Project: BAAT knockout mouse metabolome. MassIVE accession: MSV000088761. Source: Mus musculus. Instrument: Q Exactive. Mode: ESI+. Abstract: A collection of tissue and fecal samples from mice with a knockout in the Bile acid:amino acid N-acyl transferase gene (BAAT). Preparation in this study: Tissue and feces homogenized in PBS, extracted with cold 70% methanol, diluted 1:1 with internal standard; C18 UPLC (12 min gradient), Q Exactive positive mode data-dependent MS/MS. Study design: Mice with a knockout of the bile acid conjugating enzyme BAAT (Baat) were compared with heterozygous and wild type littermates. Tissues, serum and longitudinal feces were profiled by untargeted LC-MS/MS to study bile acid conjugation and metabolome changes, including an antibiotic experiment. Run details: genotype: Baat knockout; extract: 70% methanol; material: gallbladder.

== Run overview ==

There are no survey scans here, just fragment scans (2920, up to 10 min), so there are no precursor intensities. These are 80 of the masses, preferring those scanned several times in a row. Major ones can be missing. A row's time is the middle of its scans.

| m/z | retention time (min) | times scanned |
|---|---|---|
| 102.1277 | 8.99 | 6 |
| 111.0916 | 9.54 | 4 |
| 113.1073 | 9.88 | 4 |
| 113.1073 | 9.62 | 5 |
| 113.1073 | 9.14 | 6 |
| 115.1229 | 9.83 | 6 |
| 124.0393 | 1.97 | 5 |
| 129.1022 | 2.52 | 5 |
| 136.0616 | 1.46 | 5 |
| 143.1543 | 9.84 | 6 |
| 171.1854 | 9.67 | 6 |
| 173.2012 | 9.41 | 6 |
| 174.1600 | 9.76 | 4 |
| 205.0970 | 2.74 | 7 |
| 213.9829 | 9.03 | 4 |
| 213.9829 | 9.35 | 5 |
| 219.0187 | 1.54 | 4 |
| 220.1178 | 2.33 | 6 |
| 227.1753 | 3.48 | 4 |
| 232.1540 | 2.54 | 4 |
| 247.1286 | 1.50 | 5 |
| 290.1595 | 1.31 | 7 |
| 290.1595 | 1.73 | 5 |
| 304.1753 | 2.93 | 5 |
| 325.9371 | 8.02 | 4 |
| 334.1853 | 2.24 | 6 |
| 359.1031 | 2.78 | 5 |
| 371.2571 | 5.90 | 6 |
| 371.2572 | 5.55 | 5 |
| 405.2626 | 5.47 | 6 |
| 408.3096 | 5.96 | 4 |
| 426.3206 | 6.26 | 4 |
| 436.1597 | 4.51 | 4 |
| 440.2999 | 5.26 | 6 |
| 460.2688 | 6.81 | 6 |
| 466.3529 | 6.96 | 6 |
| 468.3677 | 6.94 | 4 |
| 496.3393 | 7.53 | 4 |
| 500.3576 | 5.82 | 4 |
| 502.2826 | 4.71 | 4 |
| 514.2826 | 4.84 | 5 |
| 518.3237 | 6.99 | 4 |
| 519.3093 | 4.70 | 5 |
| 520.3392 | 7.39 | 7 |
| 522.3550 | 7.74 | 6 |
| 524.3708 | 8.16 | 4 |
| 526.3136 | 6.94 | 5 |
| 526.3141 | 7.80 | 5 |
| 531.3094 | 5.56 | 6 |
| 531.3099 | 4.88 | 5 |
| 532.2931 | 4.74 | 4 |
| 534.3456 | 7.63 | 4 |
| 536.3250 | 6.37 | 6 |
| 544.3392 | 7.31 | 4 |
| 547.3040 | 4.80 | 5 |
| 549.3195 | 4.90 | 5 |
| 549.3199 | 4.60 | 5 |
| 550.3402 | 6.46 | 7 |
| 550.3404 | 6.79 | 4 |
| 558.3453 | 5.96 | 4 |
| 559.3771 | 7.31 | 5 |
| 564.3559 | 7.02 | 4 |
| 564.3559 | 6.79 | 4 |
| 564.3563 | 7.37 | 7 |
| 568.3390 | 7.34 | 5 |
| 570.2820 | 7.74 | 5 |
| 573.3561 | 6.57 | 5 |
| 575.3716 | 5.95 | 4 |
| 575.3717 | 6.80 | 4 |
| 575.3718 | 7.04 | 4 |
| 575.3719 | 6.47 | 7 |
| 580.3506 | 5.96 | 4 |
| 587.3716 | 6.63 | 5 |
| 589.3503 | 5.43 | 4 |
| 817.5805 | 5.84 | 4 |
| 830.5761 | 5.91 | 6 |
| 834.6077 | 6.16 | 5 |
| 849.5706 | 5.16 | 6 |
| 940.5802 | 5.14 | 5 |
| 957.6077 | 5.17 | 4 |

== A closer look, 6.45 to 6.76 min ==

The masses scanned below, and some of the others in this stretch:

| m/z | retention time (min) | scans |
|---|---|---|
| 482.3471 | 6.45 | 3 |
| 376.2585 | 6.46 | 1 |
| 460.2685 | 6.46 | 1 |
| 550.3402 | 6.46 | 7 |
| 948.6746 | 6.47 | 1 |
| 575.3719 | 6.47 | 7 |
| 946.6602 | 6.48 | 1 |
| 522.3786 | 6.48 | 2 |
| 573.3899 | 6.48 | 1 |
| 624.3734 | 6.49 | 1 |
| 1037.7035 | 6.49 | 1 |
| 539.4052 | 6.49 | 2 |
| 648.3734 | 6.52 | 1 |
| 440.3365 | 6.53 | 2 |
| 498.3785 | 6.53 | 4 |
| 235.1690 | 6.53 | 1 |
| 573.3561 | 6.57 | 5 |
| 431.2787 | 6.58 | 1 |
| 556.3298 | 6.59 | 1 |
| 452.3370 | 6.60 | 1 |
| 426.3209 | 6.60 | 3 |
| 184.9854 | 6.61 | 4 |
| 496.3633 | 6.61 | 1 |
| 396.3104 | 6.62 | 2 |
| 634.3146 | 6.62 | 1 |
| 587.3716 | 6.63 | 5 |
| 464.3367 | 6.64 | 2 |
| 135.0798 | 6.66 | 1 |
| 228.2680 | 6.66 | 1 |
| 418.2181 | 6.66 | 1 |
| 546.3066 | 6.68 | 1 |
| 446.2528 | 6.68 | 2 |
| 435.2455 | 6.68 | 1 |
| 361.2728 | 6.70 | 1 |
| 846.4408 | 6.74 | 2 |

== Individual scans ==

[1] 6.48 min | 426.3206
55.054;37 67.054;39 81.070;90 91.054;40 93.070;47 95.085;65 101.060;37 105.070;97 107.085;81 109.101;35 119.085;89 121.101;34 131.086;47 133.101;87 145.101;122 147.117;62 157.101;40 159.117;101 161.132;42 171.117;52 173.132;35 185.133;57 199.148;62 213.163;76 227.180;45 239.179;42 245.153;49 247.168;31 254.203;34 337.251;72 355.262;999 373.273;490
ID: Putatively cholic acid (C24H40O5, [M+NH4]+): C1CC(O)CC2CC(O)C3C(CC(O)C4(C)C(C(C)CCC(=O)O)CCC34)C12C.
Peak formulas, by exact mass:
373.273 C24H37O3+
355.262 C24H35O2+
337.251 C24H33O+
227.180 C17H23+
213.163 C16H21+
199.148 C15H19+
185.133 C14H17+
173.132 C13H17+
171.117 C13H15+
161.132 C12H17+
159.117 C12H15+
157.101 C12H13+
147.117 C11H15+
145.101 C11H13+
133.101 C10H13+
131.086 C10H11+
121.101 C9H13+
119.085 C9H11+
109.101 C8H13+
107.085 C8H11+
105.070 C8H9+
101.060 C5H9O2+ (piece *C(C)CCC(=O)O)
95.085 C7H11+
93.070 C7H9+
91.054 C7H7+
81.070 C6H9+
67.054 C5H7+
55.054 C4H7+

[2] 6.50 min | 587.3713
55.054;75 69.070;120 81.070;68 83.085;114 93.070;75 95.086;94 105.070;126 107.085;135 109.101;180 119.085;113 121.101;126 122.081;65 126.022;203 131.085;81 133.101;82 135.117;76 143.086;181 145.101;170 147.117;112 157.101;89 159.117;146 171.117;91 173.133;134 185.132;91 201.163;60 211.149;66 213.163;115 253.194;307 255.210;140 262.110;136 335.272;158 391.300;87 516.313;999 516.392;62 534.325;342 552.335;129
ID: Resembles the [M+NH4]+ spectrum of Taurocholic acid (CC(CCC(=O)NCCS(=O)(=O)O)C1CCC2C3C(O)CC4CC(O)CCC4(C)C3CC(O)C12C, m/z 533.3255); the precursor differs by +C4H6. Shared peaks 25, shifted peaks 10. Likely C30H51NO7S, observed as [M+NH4]+. The scaffold is a hypothesis.
Peak formulas, by exact mass:
552.335 C30H50NO6S+
534.325 C30H48NO5S+
516.313 C30H46NO4S+
262.110 C11H20NO4S+
253.194 C19H25+
213.163 C16H21+
211.149 C16H19+
201.163 C15H21+
185.132 C14H17+
173.133 C13H17+
171.117 C13H15+
159.117 C12H15+
157.101 C12H13+
147.117 C11H15+
145.101 C11H13+
143.086 C11H11+
135.117 C10H15+
133.101 C10H13+
131.085 C10H11+
126.022 C2H8NO3S+
121.101 C9H13+
119.085 C9H11+
109.101 C8H13+
107.085 C8H11+
105.070 C8H9+
95.086 C7H11+
93.070 C7H9+
81.070 C6H9+
55.054 C4H7+

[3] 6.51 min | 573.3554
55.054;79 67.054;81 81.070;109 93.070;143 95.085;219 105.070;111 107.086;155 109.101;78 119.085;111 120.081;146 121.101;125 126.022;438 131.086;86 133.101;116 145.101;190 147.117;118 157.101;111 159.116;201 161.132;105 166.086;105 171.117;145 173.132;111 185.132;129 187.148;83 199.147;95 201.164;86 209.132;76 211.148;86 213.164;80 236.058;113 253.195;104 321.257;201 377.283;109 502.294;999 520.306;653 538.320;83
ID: Ion C29H53N2O7S+, likely [M+NH4]+ of C29H49NO7S; structure open. Likely class: Steroids and steroid derivatives.
Peak formulas, by exact mass:
538.320 C29H48NO6S+
520.306 C29H46NO5S+
502.294 C26H46O7S+•
321.257 C16H37N2O2S+
253.195 C19H25+
236.058 C8H14NO5S+
213.164 C16H21+
211.148 C16H19+
201.164 C15H21+
199.147 C15H19+
187.148 C14H19+
185.132 C14H17+
173.132 C13H17+
171.117 C13H15+
166.086 C9H12NO2+
161.132 C12H17+
159.116 C12H15+
157.101 C12H13+
147.117 C11H15+
145.101 C11H13+
133.101 C10H13+
131.086 C10H11+
126.022 C2H8NO3S+
121.101 C9H13+
120.081 C8H10N+
119.085 C9H11+
109.101 C8H13+
107.086 C8H11+
105.070 C8H9+
95.085 C7H11+
93.070 C7H9+
81.070 C6H9+
67.054 C5H7+
55.054 C4H7+

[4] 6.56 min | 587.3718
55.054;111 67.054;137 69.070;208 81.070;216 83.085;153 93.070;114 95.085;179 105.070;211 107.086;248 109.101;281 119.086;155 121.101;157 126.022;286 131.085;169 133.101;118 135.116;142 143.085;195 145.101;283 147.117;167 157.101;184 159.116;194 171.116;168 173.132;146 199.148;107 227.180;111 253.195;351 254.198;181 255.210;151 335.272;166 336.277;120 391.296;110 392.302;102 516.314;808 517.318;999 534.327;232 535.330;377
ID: Ion C30H55N2O7S+, likely [M+NH4]+ of C30H51NO7S; structure open.
Peak formulas, by exact mass:
535.330 C30H49NO5S+•
517.318 C27H49O7S+
516.314 C30H46NO4S+
392.302 C23H40N2O3+•
391.296 C23H39N2O3+
336.277 C20H36N2O2+•
335.272 C17H39N2O2S+
255.210 C19H27+
253.195 C19H25+
227.180 C17H23+
199.148 C15H19+
173.132 C13H17+
171.116 C13H15+
159.116 C12H15+
157.101 C12H13+
147.117 C11H15+
145.101 C11H13+
143.085 C11H11+
135.116 C10H15+
133.101 C10H13+
131.085 C10H11+
126.022 C2H8NO3S+
121.101 C9H13+
119.086 C9H11+
109.101 C8H13+
107.086 C8H11+
105.070 C8H9+
95.085 C7H11+
93.070 C7H9+
83.085 C6H11+
81.070 C6H9+
69.070 C5H9+
67.054 C5H7+
55.054 C4H7+

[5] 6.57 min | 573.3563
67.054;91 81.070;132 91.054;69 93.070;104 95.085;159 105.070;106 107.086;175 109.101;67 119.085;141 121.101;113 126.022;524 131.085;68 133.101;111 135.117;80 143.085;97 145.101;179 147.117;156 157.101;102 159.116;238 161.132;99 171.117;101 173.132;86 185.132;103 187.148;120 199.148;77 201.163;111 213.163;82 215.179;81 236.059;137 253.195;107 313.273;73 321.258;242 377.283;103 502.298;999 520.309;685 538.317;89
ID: Ion C29H53N2O7S+, likely [M+NH4]+ of C29H49NO7S; structure open.
Peak formulas, by exact mass:
538.317 C29H48NO6S+
520.309 C29H46NO5S+
502.298 C29H44NO4S+
321.258 C16H37N2O2S+
313.273 C19H37O3+
253.195 C19H25+
236.059 C8H14NO5S+
215.179 C16H23+
213.163 C16H21+
201.163 C15H21+
199.148 C15H19+
187.148 C14H19+
185.132 C14H17+
173.132 C13H17+
171.117 C13H15+
161.132 C12H17+
159.116 C12H15+
157.101 C12H13+
147.117 C11H15+
145.101 C11H13+
143.085 C11H11+
135.117 C10H15+
133.101 C10H13+
131.085 C10H11+
126.022 C2H8NO3S+
121.101 C9H13+
119.085 C9H11+
109.101 C8H13+
107.086 C8H11+
105.070 C8H9+
95.085 C7H11+
93.070 C7H9+
91.054 C7H7+
81.070 C6H9+
67.054 C5H7+

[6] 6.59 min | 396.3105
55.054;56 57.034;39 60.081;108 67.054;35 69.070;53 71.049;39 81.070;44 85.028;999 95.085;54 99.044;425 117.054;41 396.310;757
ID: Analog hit: CAR 18:2 | [M+H]+ | delta -28.0313 | -C2H4. (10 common, 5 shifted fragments) So [M+H]+ of C23H41NO4. The link is tentative.
Peak formulas, by exact mass:
396.310 C23H42NO4+ (precursor)
95.085 C7H11+
85.028 C4H5O2+
81.070 C6H9+
69.070 C5H9+
67.054 C5H7+
60.081 C3H10N+
57.034 C3H5O+
55.054 C4H7+

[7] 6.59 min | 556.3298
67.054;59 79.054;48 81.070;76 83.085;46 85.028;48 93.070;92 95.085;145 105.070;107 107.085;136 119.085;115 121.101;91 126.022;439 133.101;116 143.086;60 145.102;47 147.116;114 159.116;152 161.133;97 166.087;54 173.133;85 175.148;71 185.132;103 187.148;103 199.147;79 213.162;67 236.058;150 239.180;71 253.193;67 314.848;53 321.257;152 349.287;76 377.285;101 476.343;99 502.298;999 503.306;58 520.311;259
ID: Comes out with scan 3, and the two masses fit one molecule, C29H49NO7S, as [M+NH4]+ there and [M+H]+ here. That would make the ion C29H50NO7S+.
Peak formulas, by exact mass:
502.298 C29H44NO4S+
377.285 C27H37O+
349.287 C26H37+
239.180 C18H23+
236.058 C8H14NO5S+
199.147 C15H19+
187.148 C14H19+
185.132 C14H17+
175.148 C13H19+
173.133 C13H17+
166.087 C9H12NO2+
161.133 C12H17+
159.116 C12H15+
147.116 C11H15+
143.086 C11H11+
133.101 C10H13+
126.022 C2H8NO3S+
121.101 C9H13+
119.085 C9H11+
107.085 C8H11+
105.070 C8H9+
95.085 C7H11+
93.070 C7H9+
85.028 C4H5O2+
83.085 C6H11+
81.070 C6H9+
79.054 C6H7+
67.054 C5H7+

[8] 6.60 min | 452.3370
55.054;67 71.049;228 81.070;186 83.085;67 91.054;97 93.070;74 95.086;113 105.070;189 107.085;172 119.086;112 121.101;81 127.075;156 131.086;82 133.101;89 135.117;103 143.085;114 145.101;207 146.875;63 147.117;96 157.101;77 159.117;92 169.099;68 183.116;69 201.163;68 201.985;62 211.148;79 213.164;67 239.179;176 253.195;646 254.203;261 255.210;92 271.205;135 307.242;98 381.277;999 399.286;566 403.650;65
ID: Ion C26H46NO5+, likely [M+NH4]+ of C26H42O5; structure open.
Possible structures for C26H42O5 [M+NH4]+ (probability):
16% CC(CC=CCC(=O)O)C1CCC2C3C(O)CC4CC(O)CCC4(C)C3CC(O)C12C
14% CC(C=CC(C)C1CCC2C3C(O)CC4CC(O)CCC4(C)C3CC(O)C12C)C(=O)O (in silico)
4% C=COC(=O)CCC(C)C1CCC2C3C(O)CC4CC(O)CCC4(C)C3CC(O)C12C
66% none of these
Peak formulas, by exact mass:
381.277 C26H37O2+
307.242 C23H31+
239.179 C18H23+
213.164 C16H21+
211.148 C16H19+
201.163 C15H21+
183.116 C14H15+
159.117 C12H15+
157.101 C12H13+
147.117 C11H15+
145.101 C11H13+
143.085 C11H11+
135.117 C10H15+
133.101 C10H13+
131.086 C10H11+
127.075 C7H11O2+
121.101 C9H13+
119.086 C9H11+
107.085 C8H11+
105.070 C8H9+
95.086 C7H11+
93.070 C7H9+
91.054 C7H7+
83.085 C6H11+
81.070 C6H9+
71.049 C4H7O+
55.054 C4H7+

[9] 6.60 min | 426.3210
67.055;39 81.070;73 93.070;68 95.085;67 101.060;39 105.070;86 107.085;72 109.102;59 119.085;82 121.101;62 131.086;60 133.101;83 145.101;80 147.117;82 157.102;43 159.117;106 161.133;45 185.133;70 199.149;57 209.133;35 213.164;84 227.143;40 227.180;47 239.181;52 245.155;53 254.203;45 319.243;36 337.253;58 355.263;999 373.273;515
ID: cholic acid, C24H40O5, [M+NH4]+, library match (level 2). SMILES CC(CCC(=O)O)C1CCC2C3C(O)CC4CC(O)CCC4(C)C3CC(O)C12C.
Peak formulas, by exact mass:
373.273 C24H37O3+
355.263 C24H35O2+
337.253 C24H33O+
227.180 C17H23+
227.143 C16H19O+
213.164 C16H21+
209.133 C16H17+
199.149 C15H19+
185.133 C14H17+
161.133 C12H17+
159.117 C12H15+
157.102 C12H13+
147.117 C11H15+
145.101 C11H13+
133.101 C10H13+
131.086 C10H11+
121.101 C9H13+
119.085 C9H11+
109.102 C8H13+
107.085 C8H11+
105.070 C8H9+
101.060 C5H9O2+ (piece *C(C)CCC(=O)O)
95.085 C7H11+
93.070 C7H9+
81.070 C6H9+
67.055 C5H7+

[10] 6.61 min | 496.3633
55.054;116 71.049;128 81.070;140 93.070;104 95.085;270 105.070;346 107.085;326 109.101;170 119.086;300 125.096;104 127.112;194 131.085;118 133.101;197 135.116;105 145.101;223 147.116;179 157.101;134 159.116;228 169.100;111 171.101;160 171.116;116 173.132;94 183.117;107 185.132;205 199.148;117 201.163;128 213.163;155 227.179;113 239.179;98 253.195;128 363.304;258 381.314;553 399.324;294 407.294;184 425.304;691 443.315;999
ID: Ion C28H50NO6+, likely [M+NH4]+ of C28H46O6; structure open.
Possible structures for C28H46O6 [M+NH4]+ (probability):
13% CC(CCC(=O)C(C)(C)C(=O)O)C1CCC2C3C(O)CC4CC(O)CCC4(C)C3CC(O)C12C (in silico)
11% CC(CCC(=O)OCC=CCO)C1CCC2C3C(O)CC4CC(O)CCC4(C)C3CC(O)C12C
4% CC(CC=CC(CO)CC(=O)O)C1CCC2C3C(O)CC4CC(O)CCC4(C)C3CC(O)C12C
72% none of these
Peak formulas, by exact mass:
443.315 C28H43O4+
425.304 C28H41O3+
407.294 C28H39O2+
399.324 C27H43O2+
381.314 C27H41O+
363.304 C27H39+
253.195 C19H25+
239.179 C18H23+
227.179 C17H23+
213.163 C16H21+
201.163 C15H21+
199.148 C15H19+
185.132 C14H17+
183.117 C14H15+
173.132 C13H17+
171.101 C9H15O3+
169.100 C13H13+
159.116 C12H15+
157.101 C12H13+
147.116 C11H15+
145.101 C11H13+
135.116 C10H15+
133.101 C10H13+
131.085 C10H11+
127.112 C8H15O+
125.096 C8H13O+
119.086 C9H11+
109.101 C8H13+
107.085 C8H11+
105.070 C8H9+
95.085 C7H11+
93.070 C7H9+
81.070 C6H9+
71.049 C4H7O+
55.054 C4H7+

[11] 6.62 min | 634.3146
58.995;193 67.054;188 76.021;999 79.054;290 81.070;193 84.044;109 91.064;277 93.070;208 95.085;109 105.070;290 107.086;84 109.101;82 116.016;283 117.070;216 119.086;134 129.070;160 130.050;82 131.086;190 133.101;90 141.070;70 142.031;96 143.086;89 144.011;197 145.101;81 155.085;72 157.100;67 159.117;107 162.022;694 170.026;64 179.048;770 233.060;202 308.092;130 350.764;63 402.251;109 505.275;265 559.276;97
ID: Ion C32H48N3O8S+, likely [M+H]+ of C32H47N3O8S; structure open.
Possible structures for C32H47N3O8S [M+H]+ (probability):
7% CCCCCCC(CCC=CC=CC=CC=CC=CC=CC(=O)O)NC(CCC(=O)NC(CS)C(=O)NCC(=O)O)C(=O)O
6% CCCCCCCCCC=CC=CC=C(C=CC=CC=CC(=O)O)NC(CCC(=O)NC(CS)C(=O)NCC(=O)O)C(=O)O
5% CCCCCCC(CCC=CC=CC=CC=CC=CC=CC(=O)O)N(CC(=O)O)C(=O)C(CS)NC(=O)CCC(N)C(=O)O
3% CCCCCCCCCC=CC=CC=C(C=CC=CC=CC(=O)O)N(CC(=O)O)C(=O)C(CS)NC(=O)CCC(N)C(=O)O
79% none of these
Peak formulas, by exact mass:
505.275 C30H39N3O2S+•
402.251 C23H34N2O4+•
170.026 C7H8NO2S+
162.022 C5H8NO3S+
159.117 C12H15+
157.100 C12H13+
155.085 C12H11+
145.101 C11H13+
144.011 C5H6NO2S+
143.086 C11H11+
142.031 C6H8NOS+
141.070 C11H9+
133.101 C10H13+
131.086 C10H11+
130.050 C5H8NO3+
129.070 C10H9+
119.086 C9H11+
117.070 C9H9+
116.016 C4H6NOS+
109.101 C8H13+
107.086 C8H11+
105.070 C8H9+
95.085 C7H11+
93.070 C7H9+
84.044 C4H6NO+
81.070 C6H9+
79.054 C6H7+
76.021 C2H6NS+
67.054 C5H7+
58.995 C2H3S+

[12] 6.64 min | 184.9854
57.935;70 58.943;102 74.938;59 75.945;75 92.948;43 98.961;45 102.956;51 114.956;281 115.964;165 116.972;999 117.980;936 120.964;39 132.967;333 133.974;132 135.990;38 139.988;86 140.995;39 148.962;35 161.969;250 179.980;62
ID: Likely inorganic or metal-containing ion.

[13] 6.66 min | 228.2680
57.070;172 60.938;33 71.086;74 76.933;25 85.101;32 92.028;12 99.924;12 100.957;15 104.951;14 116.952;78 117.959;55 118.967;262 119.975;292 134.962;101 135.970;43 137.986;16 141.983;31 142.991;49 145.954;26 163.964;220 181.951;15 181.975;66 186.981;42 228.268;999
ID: Best ion formula, uncertain: C15H34N+.

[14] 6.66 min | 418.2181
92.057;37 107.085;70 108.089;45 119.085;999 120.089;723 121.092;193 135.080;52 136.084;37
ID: Fragments with one fitting formula: 135.080 C9H11O+, 119.085 C9H11+, 107.085 C8H11+. Tentative formulas, best first: C18H32N3O8+ 0.32.

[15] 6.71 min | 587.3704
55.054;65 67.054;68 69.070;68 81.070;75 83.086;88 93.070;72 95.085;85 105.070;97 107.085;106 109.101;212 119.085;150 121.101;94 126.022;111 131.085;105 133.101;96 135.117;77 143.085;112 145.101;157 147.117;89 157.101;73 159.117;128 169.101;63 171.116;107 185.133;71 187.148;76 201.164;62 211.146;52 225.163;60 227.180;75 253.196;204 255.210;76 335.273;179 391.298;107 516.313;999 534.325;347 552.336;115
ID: Ion C30H55N2O7S+, likely [M+NH4]+ of C30H51NO7S; structure open. Likely class: Steroids and steroid derivatives.
Peak formulas, by exact mass:
552.336 C30H50NO6S+
534.325 C30H48NO5S+
516.313 C30H46NO4S+
335.273 C17H39N2O2S+
255.210 C19H27+
253.196 C19H25+
227.180 C17H23+
225.163 C17H21+
201.164 C15H21+
187.148 C14H19+
185.133 C14H17+
171.116 C13H15+
169.101 C13H13+
159.117 C12H15+
157.101 C12H13+
147.117 C11H15+
145.101 C11H13+
143.085 C11H11+
135.117 C10H15+
133.101 C10H13+
131.085 C10H11+
126.022 C2H8NO3S+
121.101 C9H13+
119.085 C9H11+
109.101 C8H13+
107.085 C8H11+
105.070 C8H9+
95.085 C7H11+
93.070 C7H9+
83.086 C6H11+
81.070 C6H9+
69.070 C5H9+
67.054 C5H7+
55.054 C4H7+

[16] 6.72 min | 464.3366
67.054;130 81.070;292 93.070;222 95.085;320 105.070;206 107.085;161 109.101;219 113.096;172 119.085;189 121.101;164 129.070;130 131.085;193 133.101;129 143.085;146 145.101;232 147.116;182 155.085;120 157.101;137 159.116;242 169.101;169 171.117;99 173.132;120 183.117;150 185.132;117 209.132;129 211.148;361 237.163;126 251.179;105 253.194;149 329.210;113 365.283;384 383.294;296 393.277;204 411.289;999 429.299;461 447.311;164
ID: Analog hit: 12-Ketolithocholic acid | CC(CCC(=O)O)C1CCC2C3CCC4CC(O)CCC4(C)C3CC(=O)C12C | [M+NH4]+ | delta +56.0262 | +C3H4O. 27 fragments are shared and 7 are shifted. Formula C27H42O5, [M+NH4]+. The formula is firmer than the structure.
Peak formulas, by exact mass:
447.311 C27H43O5+
429.299 C27H41O4+
411.289 C27H39O3+
393.277 C27H37O2+
365.283 C26H37O+
211.148 C16H19+
185.132 C14H17+
183.117 C14H15+
173.132 C13H17+
171.117 C13H15+
159.116 C12H15+
157.101 C12H13+
147.116 C11H15+
145.101 C11H13+
143.085 C11H11+
133.101 C10H13+
131.085 C10H11+
121.101 C9H13+
119.085 C9H11+
109.101 C8H13+
107.085 C8H11+
105.070 C8H9+
95.085 C7H11+
93.070 C7H9+
81.070 C6H9+
67.054 C5H7+

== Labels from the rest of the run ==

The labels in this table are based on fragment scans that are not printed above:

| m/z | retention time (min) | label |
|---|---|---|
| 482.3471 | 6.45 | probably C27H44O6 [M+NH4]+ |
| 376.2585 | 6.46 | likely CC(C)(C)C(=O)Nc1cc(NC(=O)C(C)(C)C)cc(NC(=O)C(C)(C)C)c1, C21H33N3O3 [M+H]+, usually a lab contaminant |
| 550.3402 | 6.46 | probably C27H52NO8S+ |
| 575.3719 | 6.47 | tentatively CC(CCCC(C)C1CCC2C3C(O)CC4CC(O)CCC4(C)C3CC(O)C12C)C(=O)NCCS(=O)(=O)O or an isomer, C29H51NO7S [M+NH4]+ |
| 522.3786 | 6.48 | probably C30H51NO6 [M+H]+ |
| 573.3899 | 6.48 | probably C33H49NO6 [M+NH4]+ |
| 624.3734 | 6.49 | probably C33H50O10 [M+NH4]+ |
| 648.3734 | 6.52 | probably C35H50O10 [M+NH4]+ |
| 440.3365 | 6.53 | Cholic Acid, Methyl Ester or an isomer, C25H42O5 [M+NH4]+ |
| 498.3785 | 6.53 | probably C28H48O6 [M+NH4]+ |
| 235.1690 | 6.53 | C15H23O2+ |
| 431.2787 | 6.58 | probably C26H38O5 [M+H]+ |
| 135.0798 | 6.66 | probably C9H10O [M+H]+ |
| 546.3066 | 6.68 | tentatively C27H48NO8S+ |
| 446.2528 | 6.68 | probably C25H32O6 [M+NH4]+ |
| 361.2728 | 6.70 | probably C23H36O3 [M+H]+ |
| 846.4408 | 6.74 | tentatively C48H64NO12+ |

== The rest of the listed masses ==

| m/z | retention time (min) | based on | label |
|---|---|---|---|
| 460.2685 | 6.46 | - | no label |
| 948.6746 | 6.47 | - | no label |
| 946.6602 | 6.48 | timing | probably [2M+NH4]+ of the molecule that gives 482.3471 (C27H44O6) |
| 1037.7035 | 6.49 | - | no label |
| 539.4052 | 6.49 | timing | probably [M+NH4]+ of the molecule that gives 522.3786 (C30H51NO6) |
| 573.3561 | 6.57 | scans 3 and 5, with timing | probably [M+NH4]+ of the molecule that gives 556.3298 (C29H49NO7S) |
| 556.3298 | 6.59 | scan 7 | probably C29H49NO7S [M+H]+ |
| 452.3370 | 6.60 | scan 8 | probably C26H42O5 [M+NH4]+ |
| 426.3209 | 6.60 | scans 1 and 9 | putatively cholic acid, C24H40O5 [M+NH4]+ |
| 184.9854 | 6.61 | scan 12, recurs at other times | probably an inorganic or metal-containing ion (perhaps background, or a peak's tail) |
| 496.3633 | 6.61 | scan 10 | probably C28H46O6 [M+NH4]+ |
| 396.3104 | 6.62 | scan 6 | probably C23H41NO4 [M+H]+ |
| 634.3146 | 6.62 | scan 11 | probably C32H47N3O8S [M+H]+ |
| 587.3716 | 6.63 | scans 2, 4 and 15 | probably C30H51NO7S [M+NH4]+ |
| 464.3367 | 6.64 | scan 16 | probably C27H42O5 [M+NH4]+ |
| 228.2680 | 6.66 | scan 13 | tentatively C15H34N+ |
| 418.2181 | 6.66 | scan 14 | no label |
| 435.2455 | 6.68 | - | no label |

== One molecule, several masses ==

- At 6.45 min, 2 masses probably come from one molecule, C27H44O6: 482.3471 [M+NH4]+ and 946.6602 [2M+NH4]+.
- At 6.48 min, 2 masses probably come from one molecule, C30H51NO6: 522.3786 [M+H]+ and 539.4052 [M+NH4]+.
- At 6.59 min, 2 masses probably come from one molecule, C29H49NO7S: 556.3298 [M+H]+ and 573.3561 [M+NH4]+.